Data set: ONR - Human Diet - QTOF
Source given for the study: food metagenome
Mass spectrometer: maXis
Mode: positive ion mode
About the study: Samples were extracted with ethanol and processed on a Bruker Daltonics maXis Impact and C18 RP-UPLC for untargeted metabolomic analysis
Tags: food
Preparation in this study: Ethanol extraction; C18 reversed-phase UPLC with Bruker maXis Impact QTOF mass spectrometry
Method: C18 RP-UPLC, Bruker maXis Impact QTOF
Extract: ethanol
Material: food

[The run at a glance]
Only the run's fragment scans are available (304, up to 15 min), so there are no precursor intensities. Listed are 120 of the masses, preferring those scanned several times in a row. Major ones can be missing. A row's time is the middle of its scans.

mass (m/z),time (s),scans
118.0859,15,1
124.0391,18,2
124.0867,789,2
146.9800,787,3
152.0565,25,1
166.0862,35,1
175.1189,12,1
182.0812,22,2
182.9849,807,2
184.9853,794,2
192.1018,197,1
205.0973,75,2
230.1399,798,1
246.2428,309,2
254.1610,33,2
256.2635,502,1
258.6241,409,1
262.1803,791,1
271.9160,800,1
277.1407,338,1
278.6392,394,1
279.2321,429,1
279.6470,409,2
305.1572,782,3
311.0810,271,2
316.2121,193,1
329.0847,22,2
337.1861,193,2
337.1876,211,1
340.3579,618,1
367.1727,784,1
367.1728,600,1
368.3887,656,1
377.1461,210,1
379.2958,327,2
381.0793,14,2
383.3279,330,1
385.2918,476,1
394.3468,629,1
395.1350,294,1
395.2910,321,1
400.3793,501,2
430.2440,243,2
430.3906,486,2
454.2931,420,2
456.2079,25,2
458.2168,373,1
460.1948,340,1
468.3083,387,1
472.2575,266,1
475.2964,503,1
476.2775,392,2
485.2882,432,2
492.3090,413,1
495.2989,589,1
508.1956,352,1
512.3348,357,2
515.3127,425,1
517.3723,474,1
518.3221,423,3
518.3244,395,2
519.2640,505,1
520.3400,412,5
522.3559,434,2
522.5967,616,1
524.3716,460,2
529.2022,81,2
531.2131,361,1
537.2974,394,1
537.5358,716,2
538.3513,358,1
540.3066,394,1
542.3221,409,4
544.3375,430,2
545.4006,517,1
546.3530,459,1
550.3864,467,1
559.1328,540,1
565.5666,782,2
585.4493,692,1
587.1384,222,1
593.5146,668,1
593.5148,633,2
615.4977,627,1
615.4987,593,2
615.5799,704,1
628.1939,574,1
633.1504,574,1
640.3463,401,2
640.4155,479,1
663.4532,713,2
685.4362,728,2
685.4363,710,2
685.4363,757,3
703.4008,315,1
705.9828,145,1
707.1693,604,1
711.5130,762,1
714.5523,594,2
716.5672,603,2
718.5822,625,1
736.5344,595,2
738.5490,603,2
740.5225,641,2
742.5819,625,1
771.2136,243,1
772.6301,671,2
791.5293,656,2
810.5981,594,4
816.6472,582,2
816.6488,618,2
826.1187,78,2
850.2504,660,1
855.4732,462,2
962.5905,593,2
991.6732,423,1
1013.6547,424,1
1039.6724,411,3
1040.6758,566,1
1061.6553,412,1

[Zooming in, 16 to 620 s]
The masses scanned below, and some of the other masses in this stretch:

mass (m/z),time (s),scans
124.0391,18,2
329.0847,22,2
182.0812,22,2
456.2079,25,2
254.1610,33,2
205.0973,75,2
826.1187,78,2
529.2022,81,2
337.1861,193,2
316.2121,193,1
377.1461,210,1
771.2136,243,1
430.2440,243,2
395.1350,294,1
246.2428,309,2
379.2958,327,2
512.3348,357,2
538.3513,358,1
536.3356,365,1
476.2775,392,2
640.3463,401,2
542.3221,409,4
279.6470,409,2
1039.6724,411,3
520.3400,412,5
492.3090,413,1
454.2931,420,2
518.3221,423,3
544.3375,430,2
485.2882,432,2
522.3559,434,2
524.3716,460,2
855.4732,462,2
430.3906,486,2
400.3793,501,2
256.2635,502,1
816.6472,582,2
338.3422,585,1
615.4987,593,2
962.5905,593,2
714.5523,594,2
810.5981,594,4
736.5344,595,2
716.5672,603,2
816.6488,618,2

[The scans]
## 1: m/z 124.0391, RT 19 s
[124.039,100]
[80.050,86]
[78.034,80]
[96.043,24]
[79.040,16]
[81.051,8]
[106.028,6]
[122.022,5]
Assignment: nicotinic acid, C6H5NO2, [M+H]+, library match (level 2). SMILES O=C(O)c1cccnc1 The spectrum does not separate it from Isonicotinic acid (O=C(O)c1ccncc1).
Fragment ions:
  124.039: C6H6NO2+ precursor
  106.028: C6H4NO+ (H2O lost)
  96.043: C5H6NO+ (CO lost)
  80.050: C5H6N+ (CO2 lost)
  78.034: C5H4N+ (CH2O2 lost)

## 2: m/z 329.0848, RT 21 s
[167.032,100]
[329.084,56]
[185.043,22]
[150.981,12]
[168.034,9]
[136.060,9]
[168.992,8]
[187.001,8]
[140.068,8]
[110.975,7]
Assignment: Ion formula C12H18NaO9+; adduct and structure open. This ion alone may not settle the call. Estimated probability 0.91.
Fragment ions:
  329.084: C12H18NaO9+ precursor
  167.032: C6H8NaO4+ (C6H10O5 lost)

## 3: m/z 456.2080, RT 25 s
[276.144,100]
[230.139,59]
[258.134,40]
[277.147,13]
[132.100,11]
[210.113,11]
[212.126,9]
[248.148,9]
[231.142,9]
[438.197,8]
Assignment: Level 3: related to the [M+H]+ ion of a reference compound, CC(C)CC(NC(C=O)C(O)C(O)C(O)CO)C(=O)O, with +C6H10O5 (+162.0528 Da). That gives C18H33NO12 ([M+H]+). The scaffold is a hypothesis.
Fragment ions:
  438.197: C18H32NO11+ (H2O lost)
  276.144: C12H22NO6+ (C6H12O6 lost)
  258.134: C12H20NO5+ (C6H14O7 lost)
  248.148: C11H22NO5+
  230.139: C11H20NO4+
  210.113: C11H16NO3+

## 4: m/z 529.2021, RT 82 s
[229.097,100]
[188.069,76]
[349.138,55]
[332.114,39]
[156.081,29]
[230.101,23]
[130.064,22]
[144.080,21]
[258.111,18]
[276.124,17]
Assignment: Ion C23H33N2O12+, likely [M+H]+ of C23H32N2O12; structure open. Estimated probability 0.99.
Fragment ions:
  349.138: C17H21N2O6+ (C6H12O6 lost)
  332.114: C20H16N2O3+•
  229.097: C13H13N2O2+
  156.081: C11H10N+
  144.080: C10H10N+
  130.064: C9H8N+

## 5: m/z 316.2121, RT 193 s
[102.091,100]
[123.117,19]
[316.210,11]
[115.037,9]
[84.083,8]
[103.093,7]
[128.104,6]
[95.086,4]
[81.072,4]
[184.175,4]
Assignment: Ion C16H30NO5+, likely [M+H]+ of C16H29NO5; structure open. Estimated probability 0.91. Class: Fatty Acyls.
Fragment ions:
  316.210: C16H30NO5+ precursor
  123.117: C9H15+ (C7H15NO5 lost)
  102.091: C5H12NO+
  95.086: C7H11+
Candidates for C16H29NO5 [M+H]+, with the chance of each:
  COC(=O)CCC(=O)OCCN1C(C)(C)CC(O)CC1(C)C: 11%
  CC1(C)CC(OC(=O)CCCC(=O)O)CC(C)(C)N1CCO (in silico): 3%
  COC(=O)CCC(=O)OC1CC(C)(C)N(CCO)C(C)(C)C1 (in silico): 3%
  none of these: 83%

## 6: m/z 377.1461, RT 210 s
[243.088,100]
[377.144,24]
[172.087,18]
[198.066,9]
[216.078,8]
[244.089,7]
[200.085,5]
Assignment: Riboflavin, C17H20N4O6, [M+H]+, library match (level 2). SMILES c12cc(C)c(C)cc1n(CC(O)C(O)C(O)CO)c1nc(=O)nc(O)c-1n2.
Fragment ions:
  377.144: C17H21N4O6+ precursor
  243.088: C12H11N4O2+ (piece *n1c2nc(=O)nc(O)c-2nc2cc(C)c(C)cc21)
  198.066: C11H8N3O+ (C6H13NO5 lost)
  172.087: C10H10N3+

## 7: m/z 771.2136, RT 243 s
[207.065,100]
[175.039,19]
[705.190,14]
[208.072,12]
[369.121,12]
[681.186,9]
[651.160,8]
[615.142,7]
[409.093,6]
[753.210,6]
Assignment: Ion formula C37H39O18+; adduct and structure open. Estimated probability 0.99.
Fragment ions:
  208.072: C11H12O4+•
  207.065: C11H11O4+
  175.039: C10H7O3+

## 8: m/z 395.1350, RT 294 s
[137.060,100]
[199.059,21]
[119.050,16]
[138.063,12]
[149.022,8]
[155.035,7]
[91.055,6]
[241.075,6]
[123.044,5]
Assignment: Ion C19H23O9+, likely [M+H]+ of C19H22O9; structure open. Estimated probability 0.97. Class: Phenols.
Fragment ions:
  199.059: C9H11O5+ (C10H12O4 lost)
  149.022: C8H5O3+
  137.060: C8H9O2+
  123.044: C7H7O2+
  119.050: C8H7O+
  91.055: C7H7+

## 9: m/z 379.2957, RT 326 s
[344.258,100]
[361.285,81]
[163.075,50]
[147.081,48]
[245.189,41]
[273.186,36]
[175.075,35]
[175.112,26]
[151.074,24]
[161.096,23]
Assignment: Best ion formula, uncertain: C22H39N2O3+. Estimated probability 0.54.
Fragment ions:
  361.285: C22H37N2O2+ (H2O lost)
  344.258: C22H34NO2+ (H2O + NH3 lost)
  245.189: C17H25O+ (C5H14N2O2 lost)
  175.112: C12H15O+
  175.075: C11H11O2+
  163.075: C10H11O2+
  161.096: C11H13O+
  151.074: C9H11O2+
  147.081: C10H11O+

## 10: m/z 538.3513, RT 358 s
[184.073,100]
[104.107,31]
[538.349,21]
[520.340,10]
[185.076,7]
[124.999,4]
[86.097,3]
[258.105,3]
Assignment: Lipid LPC 18:1;O (C26H52NO8P, [M+H]+); chains and positions are not fixed. Estimated probability 0.90.
Fragment ions:
  538.349: C26H53NO8P+ precursor
  520.340: C26H51NO7P+ (H2O lost)
  184.073: C5H15NO4P+
  104.107: C5H14NO+

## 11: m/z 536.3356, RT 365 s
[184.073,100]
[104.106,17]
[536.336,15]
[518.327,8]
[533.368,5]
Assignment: Ion C26H51NO8P+, likely [M+H]+ of C26H50NO8P; structure open. Estimated probability 0.98.
Fragment ions:
  536.336: C26H51NO8P+ precursor
  184.073: C5H15NO4P+
  104.106: C5H14NO+

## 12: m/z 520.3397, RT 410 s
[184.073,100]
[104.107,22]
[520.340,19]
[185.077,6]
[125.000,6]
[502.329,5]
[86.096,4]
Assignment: [M+H]+ of LPC 18:2, C26H50NO7P (rule-based lipid annotation).
Fragment ions:
  520.340: C26H51NO7P+ precursor
  502.329: C26H49NO6P+ (H2O lost)
  184.073: C5H15NO4P+
  125.000: C2H6O4P+
  104.107: C5H14NO+
  86.096: C5H12N+

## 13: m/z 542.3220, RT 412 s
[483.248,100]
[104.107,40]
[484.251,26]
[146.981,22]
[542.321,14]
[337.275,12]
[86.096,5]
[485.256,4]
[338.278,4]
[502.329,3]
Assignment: Comes out with scan 12, and together they fit one molecule, C26H50NO7P, as [M+H]+ there and [M+Na]+ here. That would make the ion C26H50NNaO7P+.
Fragment ions:
  542.321: C26H50NNaO7P+ precursor
  483.248: C23H41NaO7P+ (C3H9N lost)
  146.981: C2H5NaO4P+
  104.107: C5H14NO+
  86.096: C5H12N+

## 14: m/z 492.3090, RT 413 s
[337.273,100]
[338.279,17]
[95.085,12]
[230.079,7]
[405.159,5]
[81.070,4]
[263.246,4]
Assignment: Ion formula C24H47NO7P+; adduct and structure open. Estimated probability 0.98. Class: Glycerophospholipids.
Fragment ions:
  337.273: C21H37O3+ (C3H10NO4P lost)
  230.079: C6H17NO6P+
  95.085: C7H11+

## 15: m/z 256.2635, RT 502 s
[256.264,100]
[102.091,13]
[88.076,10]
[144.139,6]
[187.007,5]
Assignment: Ion C16H34NO+, likely [M+H]+ of C16H33NO; structure open. Estimated probability 0.91.
Fragment ions:
  256.264: C16H34NO+ precursor
  102.091: C5H12NO+ (C11H22 lost)
  88.076: C4H10NO+ (C12H24 lost)

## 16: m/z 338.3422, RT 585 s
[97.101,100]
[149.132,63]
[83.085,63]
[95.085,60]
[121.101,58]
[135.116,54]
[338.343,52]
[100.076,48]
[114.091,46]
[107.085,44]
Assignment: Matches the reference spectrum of FA 22:1 amide: C22H43NO, ion [M+H]+.
Fragment ions:
  338.343: C22H44NO+ precursor
  149.132: C11H17+
  135.116: C10H15+
  121.101: C9H13+
  114.091: C6H12NO+
  107.085: C8H11+
  100.076: C5H10NO+
  97.101: C7H13+
  95.085: C7H11+
  83.085: C6H11+

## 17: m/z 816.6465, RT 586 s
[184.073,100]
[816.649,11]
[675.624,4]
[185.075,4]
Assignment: phosphatidylcholine; PC 38:1; C46H90NO8P; [M+H]+.
Fragment ions:
  816.649: C46H91NO8P+ precursor
  184.073: C5H15NO4P+

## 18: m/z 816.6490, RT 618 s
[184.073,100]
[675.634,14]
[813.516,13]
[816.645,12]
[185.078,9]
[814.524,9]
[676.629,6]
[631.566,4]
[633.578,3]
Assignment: Ion formula C46H91NO8P+; adduct and structure open. Estimated probability 1.00. Class: Glycerophospholipids.
Fragment ions:
  816.645: C46H91NO8P+ precursor
  631.566: C41H75O4+
  184.073: C5H15NO4P+

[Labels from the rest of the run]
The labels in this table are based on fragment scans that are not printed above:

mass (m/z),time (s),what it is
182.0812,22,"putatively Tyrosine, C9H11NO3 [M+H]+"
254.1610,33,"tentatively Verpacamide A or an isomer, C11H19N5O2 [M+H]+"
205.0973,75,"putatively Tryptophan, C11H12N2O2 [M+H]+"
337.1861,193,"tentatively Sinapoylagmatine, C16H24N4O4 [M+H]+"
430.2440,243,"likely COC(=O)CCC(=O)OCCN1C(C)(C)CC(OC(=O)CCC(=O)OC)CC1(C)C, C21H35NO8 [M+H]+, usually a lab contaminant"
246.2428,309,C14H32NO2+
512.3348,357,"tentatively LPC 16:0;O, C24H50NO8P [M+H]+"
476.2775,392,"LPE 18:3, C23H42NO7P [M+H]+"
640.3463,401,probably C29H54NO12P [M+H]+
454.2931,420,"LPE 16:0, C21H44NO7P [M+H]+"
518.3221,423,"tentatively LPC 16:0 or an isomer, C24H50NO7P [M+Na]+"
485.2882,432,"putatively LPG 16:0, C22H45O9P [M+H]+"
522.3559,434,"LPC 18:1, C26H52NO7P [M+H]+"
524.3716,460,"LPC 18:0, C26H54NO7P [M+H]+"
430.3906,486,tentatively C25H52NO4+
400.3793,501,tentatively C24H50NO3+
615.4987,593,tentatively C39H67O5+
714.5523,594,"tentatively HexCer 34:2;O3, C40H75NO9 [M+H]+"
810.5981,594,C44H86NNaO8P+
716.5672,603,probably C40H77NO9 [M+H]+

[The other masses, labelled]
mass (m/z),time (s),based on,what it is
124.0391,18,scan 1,"putatively nicotinic acid or an isomer, C6H5NO2 [M+H]+"
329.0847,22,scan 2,probably C12H18NaO9+
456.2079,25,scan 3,probably C18H33NO12 [M+H]+
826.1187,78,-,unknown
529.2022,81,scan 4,probably C23H32N2O12 [M+H]+
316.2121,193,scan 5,probably C16H29NO5 [M+H]+
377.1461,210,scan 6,"putatively Riboflavin, C17H20N4O6 [M+H]+"
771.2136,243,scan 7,C37H39O18+
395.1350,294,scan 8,probably C19H22O9 [M+H]+
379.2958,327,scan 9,tentatively C22H39N2O3+
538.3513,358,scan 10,"LPC 18:1;O, C26H52NO8P [M+H]+"
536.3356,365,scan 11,probably C26H50NO8P [M+H]+
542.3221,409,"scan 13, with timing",probably [M+Na]+ of the molecule that gives 520.3400 (LPC 18:2)
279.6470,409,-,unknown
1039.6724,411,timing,probably [2M+H]+ of the molecule that gives 520.3400 (LPC 18:2)
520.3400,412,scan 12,"LPC 18:2, C26H50NO7P [M+H]+"
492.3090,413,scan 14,C24H47NO7P+
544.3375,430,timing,probably [M+Na]+ of the molecule that gives 522.3559 (LPC 18:1)
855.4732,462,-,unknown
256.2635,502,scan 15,probably C16H33NO [M+H]+
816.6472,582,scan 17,"PC 38:1, C46H90NO8P [M+H]+"
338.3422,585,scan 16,"putatively FA 22:1 amide, C22H43NO [M+H]+, usually a lab contaminant"
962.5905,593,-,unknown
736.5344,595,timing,probably [M+Na]+ of the molecule that gives 714.5523 (tentatively HexCer 34:2;O3)
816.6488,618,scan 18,C46H91NO8P+

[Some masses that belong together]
- At 412 s, 3 masses probably come from one molecule, LPC 18:2 (C26H50NO7P): 520.3400 [M+H]+, 542.3221 [M+Na]+ and 1039.6724 [2M+H]+.
- At 434 s, 2 masses probably come from one molecule, LPC 18:1 (C26H52NO7P): 522.3559 [M+H]+ and 544.3375 [M+Na]+.
- At 594 s, 2 masses probably come from one molecule, tentatively HexCer 34:2;O3 (C40H75NO9): 714.5523 [M+H]+ and 736.5344 [M+Na]+.